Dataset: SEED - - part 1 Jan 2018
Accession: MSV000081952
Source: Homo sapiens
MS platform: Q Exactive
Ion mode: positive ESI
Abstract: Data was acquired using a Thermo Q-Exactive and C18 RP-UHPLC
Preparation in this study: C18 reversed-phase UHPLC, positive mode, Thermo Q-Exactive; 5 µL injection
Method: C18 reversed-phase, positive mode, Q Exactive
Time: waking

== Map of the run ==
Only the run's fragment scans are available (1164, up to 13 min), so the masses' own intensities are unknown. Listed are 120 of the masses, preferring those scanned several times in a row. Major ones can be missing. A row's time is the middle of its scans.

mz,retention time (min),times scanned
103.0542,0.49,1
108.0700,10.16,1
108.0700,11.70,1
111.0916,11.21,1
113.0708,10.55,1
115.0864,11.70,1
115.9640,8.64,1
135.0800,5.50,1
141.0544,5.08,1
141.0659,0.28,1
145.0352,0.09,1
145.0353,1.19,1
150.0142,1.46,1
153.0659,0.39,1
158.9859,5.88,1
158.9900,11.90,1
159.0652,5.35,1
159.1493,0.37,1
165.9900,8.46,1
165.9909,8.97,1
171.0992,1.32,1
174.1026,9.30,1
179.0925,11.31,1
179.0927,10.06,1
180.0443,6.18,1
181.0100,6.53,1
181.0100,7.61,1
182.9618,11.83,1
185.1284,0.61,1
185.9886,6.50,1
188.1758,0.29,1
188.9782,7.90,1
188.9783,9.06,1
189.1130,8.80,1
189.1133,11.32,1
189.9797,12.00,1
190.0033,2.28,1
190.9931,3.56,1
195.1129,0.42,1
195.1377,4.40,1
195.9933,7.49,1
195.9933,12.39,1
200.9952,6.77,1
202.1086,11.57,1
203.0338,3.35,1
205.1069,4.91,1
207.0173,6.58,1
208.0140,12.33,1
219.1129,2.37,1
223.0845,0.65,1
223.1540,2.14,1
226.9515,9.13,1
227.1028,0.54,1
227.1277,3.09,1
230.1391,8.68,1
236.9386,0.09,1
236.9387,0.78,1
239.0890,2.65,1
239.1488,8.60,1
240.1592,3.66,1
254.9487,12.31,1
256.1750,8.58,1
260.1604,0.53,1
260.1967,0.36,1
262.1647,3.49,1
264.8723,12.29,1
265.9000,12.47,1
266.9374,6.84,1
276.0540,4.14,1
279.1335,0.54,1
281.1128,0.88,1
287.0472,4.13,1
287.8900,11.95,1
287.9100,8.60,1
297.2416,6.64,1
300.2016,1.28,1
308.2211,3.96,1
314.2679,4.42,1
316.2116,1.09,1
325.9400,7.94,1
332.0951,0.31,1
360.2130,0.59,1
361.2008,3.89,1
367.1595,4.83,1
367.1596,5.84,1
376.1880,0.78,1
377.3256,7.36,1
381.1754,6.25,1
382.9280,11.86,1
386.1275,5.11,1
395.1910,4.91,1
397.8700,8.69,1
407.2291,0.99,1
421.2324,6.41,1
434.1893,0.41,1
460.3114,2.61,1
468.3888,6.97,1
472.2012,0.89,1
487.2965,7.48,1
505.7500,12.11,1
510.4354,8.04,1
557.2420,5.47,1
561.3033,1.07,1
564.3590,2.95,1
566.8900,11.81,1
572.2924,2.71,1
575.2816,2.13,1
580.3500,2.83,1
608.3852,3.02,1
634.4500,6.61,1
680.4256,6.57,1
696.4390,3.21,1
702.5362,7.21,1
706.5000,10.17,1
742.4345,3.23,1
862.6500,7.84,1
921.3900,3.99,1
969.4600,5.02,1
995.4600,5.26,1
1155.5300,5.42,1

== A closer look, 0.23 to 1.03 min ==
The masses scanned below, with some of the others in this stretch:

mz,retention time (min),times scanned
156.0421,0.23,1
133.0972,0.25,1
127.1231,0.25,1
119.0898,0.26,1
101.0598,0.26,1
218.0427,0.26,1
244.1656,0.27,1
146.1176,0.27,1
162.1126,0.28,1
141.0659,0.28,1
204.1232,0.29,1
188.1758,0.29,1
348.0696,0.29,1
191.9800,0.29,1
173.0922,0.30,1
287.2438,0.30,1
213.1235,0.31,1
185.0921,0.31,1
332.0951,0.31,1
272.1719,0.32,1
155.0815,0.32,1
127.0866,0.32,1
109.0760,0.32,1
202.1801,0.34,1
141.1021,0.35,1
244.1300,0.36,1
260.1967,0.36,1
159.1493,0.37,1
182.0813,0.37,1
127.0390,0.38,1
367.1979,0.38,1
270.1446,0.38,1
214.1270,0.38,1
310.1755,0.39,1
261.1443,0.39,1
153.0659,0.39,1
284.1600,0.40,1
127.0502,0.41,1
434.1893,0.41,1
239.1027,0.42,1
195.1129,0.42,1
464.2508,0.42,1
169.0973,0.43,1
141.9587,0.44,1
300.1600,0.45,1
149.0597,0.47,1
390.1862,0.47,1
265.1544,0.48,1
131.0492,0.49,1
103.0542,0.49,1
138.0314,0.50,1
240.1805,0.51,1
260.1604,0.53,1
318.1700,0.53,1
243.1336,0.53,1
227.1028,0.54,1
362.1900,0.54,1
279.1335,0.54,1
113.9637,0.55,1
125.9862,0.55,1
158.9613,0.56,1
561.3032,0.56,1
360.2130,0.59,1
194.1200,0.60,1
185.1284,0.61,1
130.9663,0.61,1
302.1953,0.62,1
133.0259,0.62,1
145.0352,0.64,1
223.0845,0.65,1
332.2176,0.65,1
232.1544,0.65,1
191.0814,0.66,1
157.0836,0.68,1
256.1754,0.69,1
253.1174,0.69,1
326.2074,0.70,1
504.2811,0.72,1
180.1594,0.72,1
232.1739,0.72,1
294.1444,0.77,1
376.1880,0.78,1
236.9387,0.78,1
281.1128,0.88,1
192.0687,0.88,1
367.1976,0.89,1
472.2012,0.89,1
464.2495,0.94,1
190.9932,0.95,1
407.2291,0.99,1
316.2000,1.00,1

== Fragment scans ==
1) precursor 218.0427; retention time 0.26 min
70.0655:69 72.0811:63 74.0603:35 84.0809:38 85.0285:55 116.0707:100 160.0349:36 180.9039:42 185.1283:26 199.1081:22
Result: Low-mass fragments fit 85.0285 C4H5O2+, 74.0603 C3H8NO+.

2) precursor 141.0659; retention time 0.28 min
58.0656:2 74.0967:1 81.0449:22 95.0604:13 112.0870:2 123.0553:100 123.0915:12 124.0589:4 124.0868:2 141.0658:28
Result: Tentatively imidazole propionate, O=C(O)CCc1c[nH]cn1 (C6H8N2O2, [M+H]+). (p = 0.52). Likely class: Azoles.
Fragment ions: 81.0449 C4H5N2+ (C2H4O2 lost); 95.0604 C5H7N2+ (CH2O2 lost); 123.0553 C6H7N2O+ (H2O lost); 141.0658 C6H9N2O2+ (precursor)
Ranked candidates for C6H8N2O2 [M+H]+: imidazole propionate, O=C(O)CCc1c[nH]cn1 (0.52); 2-(1,2-dihydropyrazin-2-yl)acetic acid, O=C(O)CC1C=NC=CN1 (0.05); other (0.43)

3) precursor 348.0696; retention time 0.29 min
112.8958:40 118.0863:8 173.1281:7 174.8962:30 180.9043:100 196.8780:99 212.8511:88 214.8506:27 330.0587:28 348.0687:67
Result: Reads as inorganic or metal-containing ion. (p = 0.80)

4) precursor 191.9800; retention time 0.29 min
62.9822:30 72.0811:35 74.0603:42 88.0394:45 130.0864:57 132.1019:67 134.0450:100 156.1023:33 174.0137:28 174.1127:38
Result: No confident match or formula.

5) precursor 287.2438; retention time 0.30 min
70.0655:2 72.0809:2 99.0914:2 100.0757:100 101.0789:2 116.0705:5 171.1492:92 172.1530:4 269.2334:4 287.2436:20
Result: Likely N1,N12-Diacetylspermine, CC(=O)NCCCNCCCCNCCCNC(C)=O (C14H30N4O2, [M+H]+). (p = 0.73). Likely class: Carboximidic acids and derivatives.
Fragment ions: 100.0757 C5H10NO+ from *CCCNC(C)=O; 116.0705 C5H10NO2+; 171.1492 C9H19N2O+ from *CCCCNCCCNC(C)=O; 287.2436 C14H31N4O2+ (precursor)
Ranked candidates for C14H30N4O2 [M+H]+: N1,N12-Diacetylspermine, CC(=O)NCCCNCCCCNCCCNC(C)=O (0.73); other (0.27)

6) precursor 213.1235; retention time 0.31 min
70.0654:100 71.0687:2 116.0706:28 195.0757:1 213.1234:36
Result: [M+H]+ of C10H16N2O3; probably Pro-Pro, O=C(O)C1CCCN1C(=O)C1CCCN1 or a near isomer. (p = 0.74). Likely class: Carboxylic acids and derivatives.
Fragment ions: 70.0654 C4H8N+; 116.0706 C5H10NO2+ (C5H7NO lost); 213.1234 C10H17N2O3+ (precursor)

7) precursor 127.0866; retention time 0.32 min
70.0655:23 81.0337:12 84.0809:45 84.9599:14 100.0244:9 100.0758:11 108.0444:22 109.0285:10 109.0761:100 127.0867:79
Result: C6H11N2O+; most likely C6H10N2O as [M+H]+. No structure assigned. (p = 0.88).
Fragment ions: 70.0655 C4H8N+ (C2H3NO lost); 81.0337 C5H5O+ (CH6N2 lost); 84.0809 C5H10N+ (HNCO lost); 100.0758 C5H10NO+ (HCN lost); 109.0761 C6H9N2+ (H2O lost); 127.0867 C6H11N2O+ (precursor)

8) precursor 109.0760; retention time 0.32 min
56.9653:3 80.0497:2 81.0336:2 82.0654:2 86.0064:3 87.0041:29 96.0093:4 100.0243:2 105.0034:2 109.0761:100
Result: C6H9N2+; most likely C6H8N2 as [M+H]+. No structure assigned.

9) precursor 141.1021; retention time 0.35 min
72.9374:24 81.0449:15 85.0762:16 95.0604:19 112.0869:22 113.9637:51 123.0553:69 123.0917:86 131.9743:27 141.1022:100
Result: The ion is C7H13N2O+.

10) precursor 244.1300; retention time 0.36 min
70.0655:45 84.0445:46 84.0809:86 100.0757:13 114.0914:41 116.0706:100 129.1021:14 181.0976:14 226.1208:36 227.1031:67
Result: [M+H]+ of C10H17N3O4; a weak lead is glutaminylproline, NC(=O)CCC(N)C(=O)N1CCCC1C(=O)O or something close to it. (p = 0.54). Likely class: Carboxylic acids and derivatives.
Fragment ions: 70.0655 C4H8N+; 84.0445 C4H6NO+; 84.0809 C5H10N+; 100.0757 C5H10NO+; 114.0914 C6H12NO+; 116.0706 C5H10NO2+; 129.1021 C6H13N2O+; 181.0976 C9H13N2O2+ (CH5NO2 lost); 227.1031 C10H15N2O4+ (NH3 lost)

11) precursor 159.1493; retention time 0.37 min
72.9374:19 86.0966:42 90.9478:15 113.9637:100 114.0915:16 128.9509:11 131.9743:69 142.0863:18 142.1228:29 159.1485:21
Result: Likely C3:0 Cadaverine, CCC(=O)NCCCCCN (C8H18N2O, [M+H]+). Much of the strong signal is not assigned to this ion.

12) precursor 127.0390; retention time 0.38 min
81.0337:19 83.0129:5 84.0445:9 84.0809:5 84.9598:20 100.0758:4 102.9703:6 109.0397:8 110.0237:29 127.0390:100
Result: Neutral losses: CH2O2 to 81.0337. Low-mass fragments fit 83.0129 C4H3O2+, 81.0337 C5H5O+.

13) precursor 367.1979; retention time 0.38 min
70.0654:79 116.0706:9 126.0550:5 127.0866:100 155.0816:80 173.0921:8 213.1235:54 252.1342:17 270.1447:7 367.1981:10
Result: [M+H]+ of C17H26N4O5; a weak lead is NCC(=O)N1CCCC1C(=O)N1CCCC1C(=O)N1CCCC1C(=O)O or something close to it. (p = 0.65). Likely class: Polypeptides.
Fragment ions: 70.0654 C4H8N+; 116.0706 C5H10NO2+; 126.0550 C6H8NO2+; 127.0866 C6H11N2O+; 155.0816 C7H11N2O2+; 173.0921 C7H13N2O3+; 213.1235 C10H17N2O3+; 252.1342 C12H18N3O3+; 270.1447 C12H20N3O4+ (C5H7NO lost); 367.1981 C17H27N4O5+ (precursor)

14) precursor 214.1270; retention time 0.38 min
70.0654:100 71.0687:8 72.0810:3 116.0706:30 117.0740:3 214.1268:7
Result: [M+H]+ of C10H16N2O3; a weak lead is Pro-Pro, O=C(O)C1CCCN1C(=O)C1CCCN1 or something close to it. (p = 0.69) Likely class: Carboxylic acids and derivatives. The selected precursor is its M+1 isotope peak.

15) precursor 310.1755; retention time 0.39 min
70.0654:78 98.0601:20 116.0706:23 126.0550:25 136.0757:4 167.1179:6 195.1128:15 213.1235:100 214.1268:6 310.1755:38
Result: [M+H]+ of C15H23N3O4; probably Pro-Pro-Pro, O=C(O)C1CCCN1C(=O)C1CCCN1C(=O)C1CCCN1 or a near isomer. (p = 0.79).
Fragment ions: 70.0654 C4H8N+; 98.0601 C5H8NO+; 116.0706 C5H10NO2+; 126.0550 C6H8NO2+; 167.1179 C9H15N2O+; 195.1128 C10H15N2O2+; 213.1235 C10H17N2O3+ (C5H7NO lost); 310.1755 C15H24N3O4+ (precursor)

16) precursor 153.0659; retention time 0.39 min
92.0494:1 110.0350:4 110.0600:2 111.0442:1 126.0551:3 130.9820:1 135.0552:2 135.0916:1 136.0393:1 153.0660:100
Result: The ion is C7H9N2O2+. (p = 1.00).
Fragment ions: 92.0494 C6H6N+ (CH3NO2 lost); 110.0600 C6H8NO+ (HNCO lost); 111.0442 C6H7O2+ (CH2N2 lost); 126.0551 C6H8NO2+ (HCN lost); 135.0552 C7H7N2O+ (H2O lost); 136.0393 C7H6NO2+ (NH3 lost); 153.0660 C7H9N2O2+ (precursor)

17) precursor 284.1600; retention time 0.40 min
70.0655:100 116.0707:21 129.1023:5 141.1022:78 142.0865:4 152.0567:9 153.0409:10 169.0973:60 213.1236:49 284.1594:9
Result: [M+H]+ of C13H21N3O4; probably Ala-Pro-Pro, CC(N)C(=O)N1CCCC1C(=O)N1CCCC1C(=O)O or a near isomer. (p = 0.77).
Fragment ions: 70.0655 C4H8N+; 116.0707 C5H10NO2+; 129.1023 C6H13N2O+; 141.1022 C7H13N2O+; 142.0865 C7H12NO2+; 169.0973 C8H13N2O2+; 213.1236 C10H17N2O3+ (C3H5NO lost); 284.1594 C13H22N3O4+ (precursor)

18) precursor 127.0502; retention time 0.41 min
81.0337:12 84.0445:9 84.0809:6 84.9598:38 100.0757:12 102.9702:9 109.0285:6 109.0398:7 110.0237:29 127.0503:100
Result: The ion is C5H7N2O2+.

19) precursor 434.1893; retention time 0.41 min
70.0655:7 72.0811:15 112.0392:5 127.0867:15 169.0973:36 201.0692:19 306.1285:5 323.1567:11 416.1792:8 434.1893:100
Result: C17H32N5O4S2+; most likely C17H31N5O4S2 as [M+H]+. No structure assigned. (p = 0.87). Likely class: Carboxylic acids and derivatives.
Fragment ions: 70.0655 C4H8N+; 72.0811 C4H10N+; 112.0392 C5H6NO2+; 127.0867 C6H11N2O+; 169.0973 C8H13N2O2+; 306.1285 C15H20N3O2S+; 323.1567 C12H27N4O2S2+; 416.1792 C17H30N5O3S2+ (H2O lost); 434.1893 C17H32N5O4S2+ (precursor)

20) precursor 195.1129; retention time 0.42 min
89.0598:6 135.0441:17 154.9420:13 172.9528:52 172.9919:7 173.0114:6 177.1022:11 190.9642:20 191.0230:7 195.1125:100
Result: C10H15N2O2+; most likely C10H14N2O2 as [M+H]+. No structure assigned.

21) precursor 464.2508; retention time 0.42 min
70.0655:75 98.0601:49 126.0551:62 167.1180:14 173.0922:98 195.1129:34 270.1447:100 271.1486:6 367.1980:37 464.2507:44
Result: [M+H]+ of C22H33N5O6; a weak lead is O=C(O)CNC(=O)C1CCCN1C(=O)C1CCCN1C(=O)C1CCCN1C(=O)C1CCCN1 or something close to it. (p = 0.67). Likely class: Polypeptides.
Fragment ions: 70.0655 C4H8N+; 98.0601 C5H8NO+; 126.0551 C6H8NO2+; 167.1180 C9H15N2O+; 173.0922 C7H13N2O3+; 195.1129 C10H15N2O2+; 270.1447 C12H20N3O4+; 367.1980 C17H27N4O5+ (C5H7NO lost); 464.2507 C22H34N5O6+ (precursor)

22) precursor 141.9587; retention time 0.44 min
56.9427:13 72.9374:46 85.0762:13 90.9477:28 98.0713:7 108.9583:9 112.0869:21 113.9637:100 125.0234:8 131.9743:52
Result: Reads as inorganic or metal-containing ion. (p = 0.80)

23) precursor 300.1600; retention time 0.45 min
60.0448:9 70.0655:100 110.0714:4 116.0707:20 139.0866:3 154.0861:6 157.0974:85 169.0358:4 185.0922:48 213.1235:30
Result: Low-mass fragments fit 116.0707 C5H10NO2+, 70.0655 C4H8N+, 60.0448 C2H6NO+. Possible markers: 70.0655 (proline immonium).

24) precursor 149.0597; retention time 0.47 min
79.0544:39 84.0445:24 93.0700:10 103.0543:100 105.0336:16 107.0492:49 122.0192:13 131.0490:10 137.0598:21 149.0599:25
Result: C9H9O2+; most likely C9H8O2 as [M+H]+. No structure assigned. (p = 0.71).
Fragment ions: 79.0544 C6H7+ (C3H2O2 lost); 93.0700 C7H9+ (C2O2 lost); 103.0543 C8H7+ (CH2O2 lost); 105.0336 C7H5O+ (C2H4O lost); 107.0492 C7H7O+ (C2H2O lost); 131.0490 C9H7O+ (H2O lost); 149.0599 C9H9O2+ (precursor)

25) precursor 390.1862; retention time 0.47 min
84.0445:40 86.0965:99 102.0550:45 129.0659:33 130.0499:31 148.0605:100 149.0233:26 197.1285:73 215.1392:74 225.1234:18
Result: [M+H]+ of C16H27N3O8; a weak lead is Glu-Leu-Glu, CC(C)CC(NC(=O)C(N)CCC(=O)O)C(=O)NC(CCC(=O)O)C(=O)O or something close to it. (p = 0.62). Likely class: Polypeptides.
Fragment ions: 84.0445 C4H6NO+; 86.0965 C5H12N+; 102.0550 C4H8NO2+; 129.0659 C5H9N2O2+; 130.0499 C5H8NO3+; 148.0605 C5H10NO4+; 149.0233 C8H5O3+; 197.1285 C10H17N2O2+; 215.1392 C10H19N2O3+; 225.1234 C11H17N2O3+

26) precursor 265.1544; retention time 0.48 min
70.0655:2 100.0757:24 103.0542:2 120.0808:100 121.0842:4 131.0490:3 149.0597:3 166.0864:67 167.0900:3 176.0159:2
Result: [M+H]+ of C14H20N2O3; a weak lead is 2-(5-aminopentanoylamino)-3-phenylpropanoic acid, NCCCCC(=O)NC(Cc1ccccc1)C(=O)O or something close to it. (p = 0.52). Likely class: Carboxylic acids and derivatives.
Fragment ions: 100.0757 C5H10NO+; 120.0808 C8H10N+; 166.0864 C9H12NO2+ (C5H9NO lost)
Ranked candidates for C14H20N2O3 [M+H]+: 2-(5-aminopentanoylamino)-3-phenylpropanoic acid, NCCCCC(=O)NC(Cc1ccccc1)C(=O)O (0.24); 2-(4-aminopentanoylamino)-3-phenylpropanoic acid, CC(N)CCC(=O)NC(Cc1ccccc1)C(=O)O (0.11); 2-[(4-amino-2-methylbutanoyl)amino]-3-phenylpropanoic acid, CC(CCN)C(=O)NC(Cc1ccccc1)C(=O)O (0.04); other (0.61)

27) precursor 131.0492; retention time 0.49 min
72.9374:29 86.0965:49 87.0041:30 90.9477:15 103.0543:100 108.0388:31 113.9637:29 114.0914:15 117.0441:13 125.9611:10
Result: Neutral losses: CO to 103.0543. Low-mass fragments fit 117.0441 C7H5N2+, 103.0543 C8H7+.

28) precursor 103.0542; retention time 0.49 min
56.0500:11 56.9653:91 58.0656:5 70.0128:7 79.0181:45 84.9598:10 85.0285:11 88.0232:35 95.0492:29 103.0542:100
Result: Best ion formula, uncertain: C8H7+. This ion alone may not settle the call. Much of the strong signal is not assigned to this ion.

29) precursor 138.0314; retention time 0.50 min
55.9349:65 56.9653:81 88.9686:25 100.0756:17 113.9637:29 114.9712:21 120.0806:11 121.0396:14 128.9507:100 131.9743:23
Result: Not annotated.

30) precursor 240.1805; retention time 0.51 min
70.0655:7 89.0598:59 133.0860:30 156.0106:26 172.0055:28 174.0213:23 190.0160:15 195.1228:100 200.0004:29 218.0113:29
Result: The ion is C10H26NO5+. This scan alone may not settle the call.

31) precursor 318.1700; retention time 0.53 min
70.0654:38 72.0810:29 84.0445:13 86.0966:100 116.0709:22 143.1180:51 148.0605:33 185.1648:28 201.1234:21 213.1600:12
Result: Low-mass fragments fit 116.0709 C5H10NO2+, 86.0966 C5H12N+, 84.0445 C4H6NO+, 72.0810 C4H10N+, 70.0654 C4H8N+. Possible markers: 86.0966 (leucine or isoleucine immonium), 70.0654 (proline immonium).

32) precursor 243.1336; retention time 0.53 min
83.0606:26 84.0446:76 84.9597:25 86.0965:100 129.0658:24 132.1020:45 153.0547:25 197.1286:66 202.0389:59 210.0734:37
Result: C11H19N2O4+; most likely C11H18N2O4 as [M+H]+. No structure assigned. (p = 0.81).
Fragment ions: 83.0606 C4H7N2+; 84.0446 C4H6NO+; 86.0965 C5H12N+; 129.0658 C5H9N2O2+; 132.1020 C6H14NO2+; 153.0547 C8H9O3+ (C3H10N2O lost); 197.1286 C10H17N2O2+ (CH2O2 lost)
Ranked candidates for C11H18N2O4 [M+H]+: Pyroglutamylleucine, CC(C)CC(NC(=O)C1CCC(=O)N1)C(=O)O (0.14); PyroglutamylIsoleucine, CCC(C)C(NC(=O)C1CCC(=O)N1)C(=O)O (0.08); 2-[(5-oxopyrrolidine-2-carbonyl)amino]hexanoic acid, CCCCC(NC(=O)C1CCC(=O)N1)C(=O)O (0.03); other (0.75)

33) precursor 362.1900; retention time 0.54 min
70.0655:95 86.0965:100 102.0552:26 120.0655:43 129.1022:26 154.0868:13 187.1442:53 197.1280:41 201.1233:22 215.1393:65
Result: C15H28N3O7+; most likely C15H27N3O7 as [M+H]+. No structure assigned. (p = 0.95).
Fragment ions: 70.0655 C4H8N+; 86.0965 C5H12N+; 102.0552 C4H8NO2+; 120.0655 C4H10NO3+; 129.1022 C6H13N2O+; 154.0868 C8H12NO2+; 187.1442 C9H19N2O2+; 197.1280 C10H17N2O2+; 201.1233 C9H17N2O3+; 215.1393 C10H19N2O3+
Ranked candidates for C15H27N3O7 [M+H]+: Leu-Glu-Thr, CC(C)CC(N)C(=O)NC(CCC(=O)O)C(=O)NC(C(=O)O)C(C)O (0.09); Ile-Glu-Thr, CCC(C)C(N)C(=O)NC(CCC(=O)O)C(=O)NC(C(=O)O)C(C)O (0.05); Leu-Thr-Glu, CC(C)CC(N)C(=O)NC(C(=O)NC(CCC(=O)O)C(=O)O)C(C)O (0.04); other (0.82)

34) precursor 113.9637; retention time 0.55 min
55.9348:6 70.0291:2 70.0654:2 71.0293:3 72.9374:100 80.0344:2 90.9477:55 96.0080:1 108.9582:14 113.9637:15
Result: Likely iron adduct ion: FeC2H4NO+. (p = 0.97)

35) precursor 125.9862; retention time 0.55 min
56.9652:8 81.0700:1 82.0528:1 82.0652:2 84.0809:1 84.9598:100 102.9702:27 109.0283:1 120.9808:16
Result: Likely calcium adduct ion: CaC3H4NO2+. (p = 0.65)

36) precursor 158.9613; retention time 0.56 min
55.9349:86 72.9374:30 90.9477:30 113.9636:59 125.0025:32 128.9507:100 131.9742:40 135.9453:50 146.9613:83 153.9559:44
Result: Reads as salt cluster ion. (p = 0.80)

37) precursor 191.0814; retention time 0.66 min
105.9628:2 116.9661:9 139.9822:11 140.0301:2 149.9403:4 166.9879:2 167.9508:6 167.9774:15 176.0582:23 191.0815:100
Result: Best ion formula, uncertain: C10H11N2O2+.

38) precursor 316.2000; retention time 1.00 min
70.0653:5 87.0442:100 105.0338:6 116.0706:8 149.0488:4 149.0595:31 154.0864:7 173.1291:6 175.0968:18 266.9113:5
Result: Candidate ion formulas, none certain: C18H26N3O2+, score 0.10. Low-mass fragments fit 154.0864 C8H12NO2+, 116.0706 C5H10NO2+, 87.0442 C4H7O2+, 70.0653 C4H8N+.

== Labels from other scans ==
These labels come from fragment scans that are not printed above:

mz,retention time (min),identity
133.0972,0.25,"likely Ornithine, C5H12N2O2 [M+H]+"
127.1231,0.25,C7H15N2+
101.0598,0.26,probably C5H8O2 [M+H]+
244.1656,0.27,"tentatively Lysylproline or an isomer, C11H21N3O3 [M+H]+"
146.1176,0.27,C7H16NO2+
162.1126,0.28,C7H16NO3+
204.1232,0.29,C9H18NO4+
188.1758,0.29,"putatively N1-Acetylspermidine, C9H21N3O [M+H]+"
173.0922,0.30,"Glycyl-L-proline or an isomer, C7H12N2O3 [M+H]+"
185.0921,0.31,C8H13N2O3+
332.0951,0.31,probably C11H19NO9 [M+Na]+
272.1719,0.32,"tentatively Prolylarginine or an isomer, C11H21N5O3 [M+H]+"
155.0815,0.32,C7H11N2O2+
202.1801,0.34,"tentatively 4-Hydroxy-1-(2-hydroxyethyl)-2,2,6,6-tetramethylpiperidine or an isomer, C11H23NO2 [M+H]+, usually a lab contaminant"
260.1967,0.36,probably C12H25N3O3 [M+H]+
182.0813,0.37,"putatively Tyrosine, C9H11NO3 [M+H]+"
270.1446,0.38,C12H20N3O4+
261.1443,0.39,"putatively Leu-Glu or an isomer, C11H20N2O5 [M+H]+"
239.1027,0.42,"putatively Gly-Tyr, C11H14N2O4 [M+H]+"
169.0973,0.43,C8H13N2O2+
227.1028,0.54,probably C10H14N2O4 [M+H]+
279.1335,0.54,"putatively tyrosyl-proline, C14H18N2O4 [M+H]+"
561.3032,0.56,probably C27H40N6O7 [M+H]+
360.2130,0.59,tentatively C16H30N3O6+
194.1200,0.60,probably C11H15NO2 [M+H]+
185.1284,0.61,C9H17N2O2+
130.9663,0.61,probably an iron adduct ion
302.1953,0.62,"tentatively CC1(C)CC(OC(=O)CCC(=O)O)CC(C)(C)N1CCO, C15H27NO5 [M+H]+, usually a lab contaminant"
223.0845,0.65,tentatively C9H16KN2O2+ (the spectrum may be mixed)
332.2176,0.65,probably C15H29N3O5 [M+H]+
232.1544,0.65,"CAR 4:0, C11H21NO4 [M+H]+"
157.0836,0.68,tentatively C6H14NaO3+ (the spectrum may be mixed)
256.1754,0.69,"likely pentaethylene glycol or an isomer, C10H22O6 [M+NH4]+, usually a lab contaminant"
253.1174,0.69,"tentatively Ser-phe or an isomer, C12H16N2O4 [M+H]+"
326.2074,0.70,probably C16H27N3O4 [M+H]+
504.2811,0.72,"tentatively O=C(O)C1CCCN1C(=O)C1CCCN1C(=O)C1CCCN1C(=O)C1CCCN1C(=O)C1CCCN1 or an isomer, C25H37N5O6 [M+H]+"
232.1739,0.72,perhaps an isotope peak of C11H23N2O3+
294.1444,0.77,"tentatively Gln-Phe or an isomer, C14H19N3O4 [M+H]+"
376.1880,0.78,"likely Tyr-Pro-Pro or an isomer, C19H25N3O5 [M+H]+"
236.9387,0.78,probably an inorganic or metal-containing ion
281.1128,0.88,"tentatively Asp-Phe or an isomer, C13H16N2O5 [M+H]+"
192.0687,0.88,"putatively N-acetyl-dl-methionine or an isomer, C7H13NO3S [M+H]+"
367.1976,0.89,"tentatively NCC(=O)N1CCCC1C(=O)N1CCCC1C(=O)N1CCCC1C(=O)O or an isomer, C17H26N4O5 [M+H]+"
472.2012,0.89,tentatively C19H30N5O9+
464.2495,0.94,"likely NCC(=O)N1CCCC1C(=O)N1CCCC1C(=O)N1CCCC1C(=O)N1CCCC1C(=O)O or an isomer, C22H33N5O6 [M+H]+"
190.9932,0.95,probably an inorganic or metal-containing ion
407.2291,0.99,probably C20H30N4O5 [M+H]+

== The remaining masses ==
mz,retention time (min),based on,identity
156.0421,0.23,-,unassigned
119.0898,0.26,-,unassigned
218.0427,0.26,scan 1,unassigned
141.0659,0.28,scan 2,"tentatively imidazole propionate, C6H8N2O2 [M+H]+"
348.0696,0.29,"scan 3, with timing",probably [M+K]+ of the molecule that gives 332.0951 (C11H19NO9)
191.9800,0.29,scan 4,unassigned
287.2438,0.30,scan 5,"likely N1,N12-Diacetylspermine, C14H30N4O2 [M+H]+"
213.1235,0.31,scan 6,"likely Pro-Pro or an isomer, C10H16N2O3 [M+H]+"
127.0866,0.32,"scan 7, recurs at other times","probably C6H10N2O [M+H]+ (perhaps background, or a peak's tail)"
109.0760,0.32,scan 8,probably C6H8N2 [M+H]+
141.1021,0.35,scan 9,probably C7H13N2O+
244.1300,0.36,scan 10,"tentatively glutaminylproline or an isomer, C10H17N3O4 [M+H]+"
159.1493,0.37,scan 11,"likely C3:0 Cadaverine, C8H18N2O [M+H]+ (the spectrum may be mixed)"
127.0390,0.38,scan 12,unassigned
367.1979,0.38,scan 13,"tentatively NCC(=O)N1CCCC1C(=O)N1CCCC1C(=O)N1CCCC1C(=O)O or an isomer, C17H26N4O5 [M+H]+"
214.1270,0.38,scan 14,perhaps an isotope peak of C10H17N2O3+
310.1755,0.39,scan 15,"likely Pro-Pro-Pro or an isomer, C15H23N3O4 [M+H]+"
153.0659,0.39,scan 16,C7H9N2O2+
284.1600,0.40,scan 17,"likely Ala-Pro-Pro or an isomer, C13H21N3O4 [M+H]+"
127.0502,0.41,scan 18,probably C5H7N2O2+
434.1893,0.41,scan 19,probably C17H31N5O4S2 [M+H]+
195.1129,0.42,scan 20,probably C10H14N2O2 [M+H]+
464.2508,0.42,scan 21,"tentatively O=C(O)CNC(=O)C1CCCN1C(=O)C1CCCN1C(=O)C1CCCN1C(=O)C1CCCN1 or an isomer, C22H33N5O6 [M+H]+"
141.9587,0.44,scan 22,probably an inorganic or metal-containing ion
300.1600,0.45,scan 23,unassigned
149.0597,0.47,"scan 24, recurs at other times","probably C9H8O2 [M+H]+ (perhaps background, or a peak's tail)"
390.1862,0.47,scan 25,"tentatively Glu-Leu-Glu or an isomer, C16H27N3O8 [M+H]+"
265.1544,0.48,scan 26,"tentatively 2-(5-aminopentanoylamino)-3-phenylpropanoic acid or an isomer, C14H20N2O3 [M+H]+"
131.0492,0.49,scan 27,unassigned
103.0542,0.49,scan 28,tentatively C8H7+ (the spectrum may be mixed)
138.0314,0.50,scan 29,unassigned
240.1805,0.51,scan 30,probably C10H26NO5+
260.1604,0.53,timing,probably [M+NH4]+ of the molecule that gives 243.1336 (C11H18N2O4)
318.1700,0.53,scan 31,unassigned
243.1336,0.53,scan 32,probably C11H18N2O4 [M+H]+
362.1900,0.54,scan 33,probably C15H27N3O7 [M+H]+
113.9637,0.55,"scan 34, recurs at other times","probably an iron adduct ion (perhaps background, or a peak's tail)"
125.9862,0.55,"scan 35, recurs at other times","probably a calcium adduct ion (perhaps background, or a peak's tail)"
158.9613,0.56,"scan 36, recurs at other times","probably a salt cluster ion (perhaps background, or a peak's tail)"
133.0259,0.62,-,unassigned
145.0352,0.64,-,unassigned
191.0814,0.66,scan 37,tentatively C10H11N2O2+
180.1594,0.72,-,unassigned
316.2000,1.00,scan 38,unassigned

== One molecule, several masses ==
- At 0.31 min, 2 masses probably come from one molecule, C11H19NO9: 332.0951 [M+Na]+ and 348.0696 [M+K]+.
- At 0.53 min, 2 masses probably come from one molecule, C11H18N2O4: 243.1336 [M+H]+ and 260.1604 [M+NH4]+.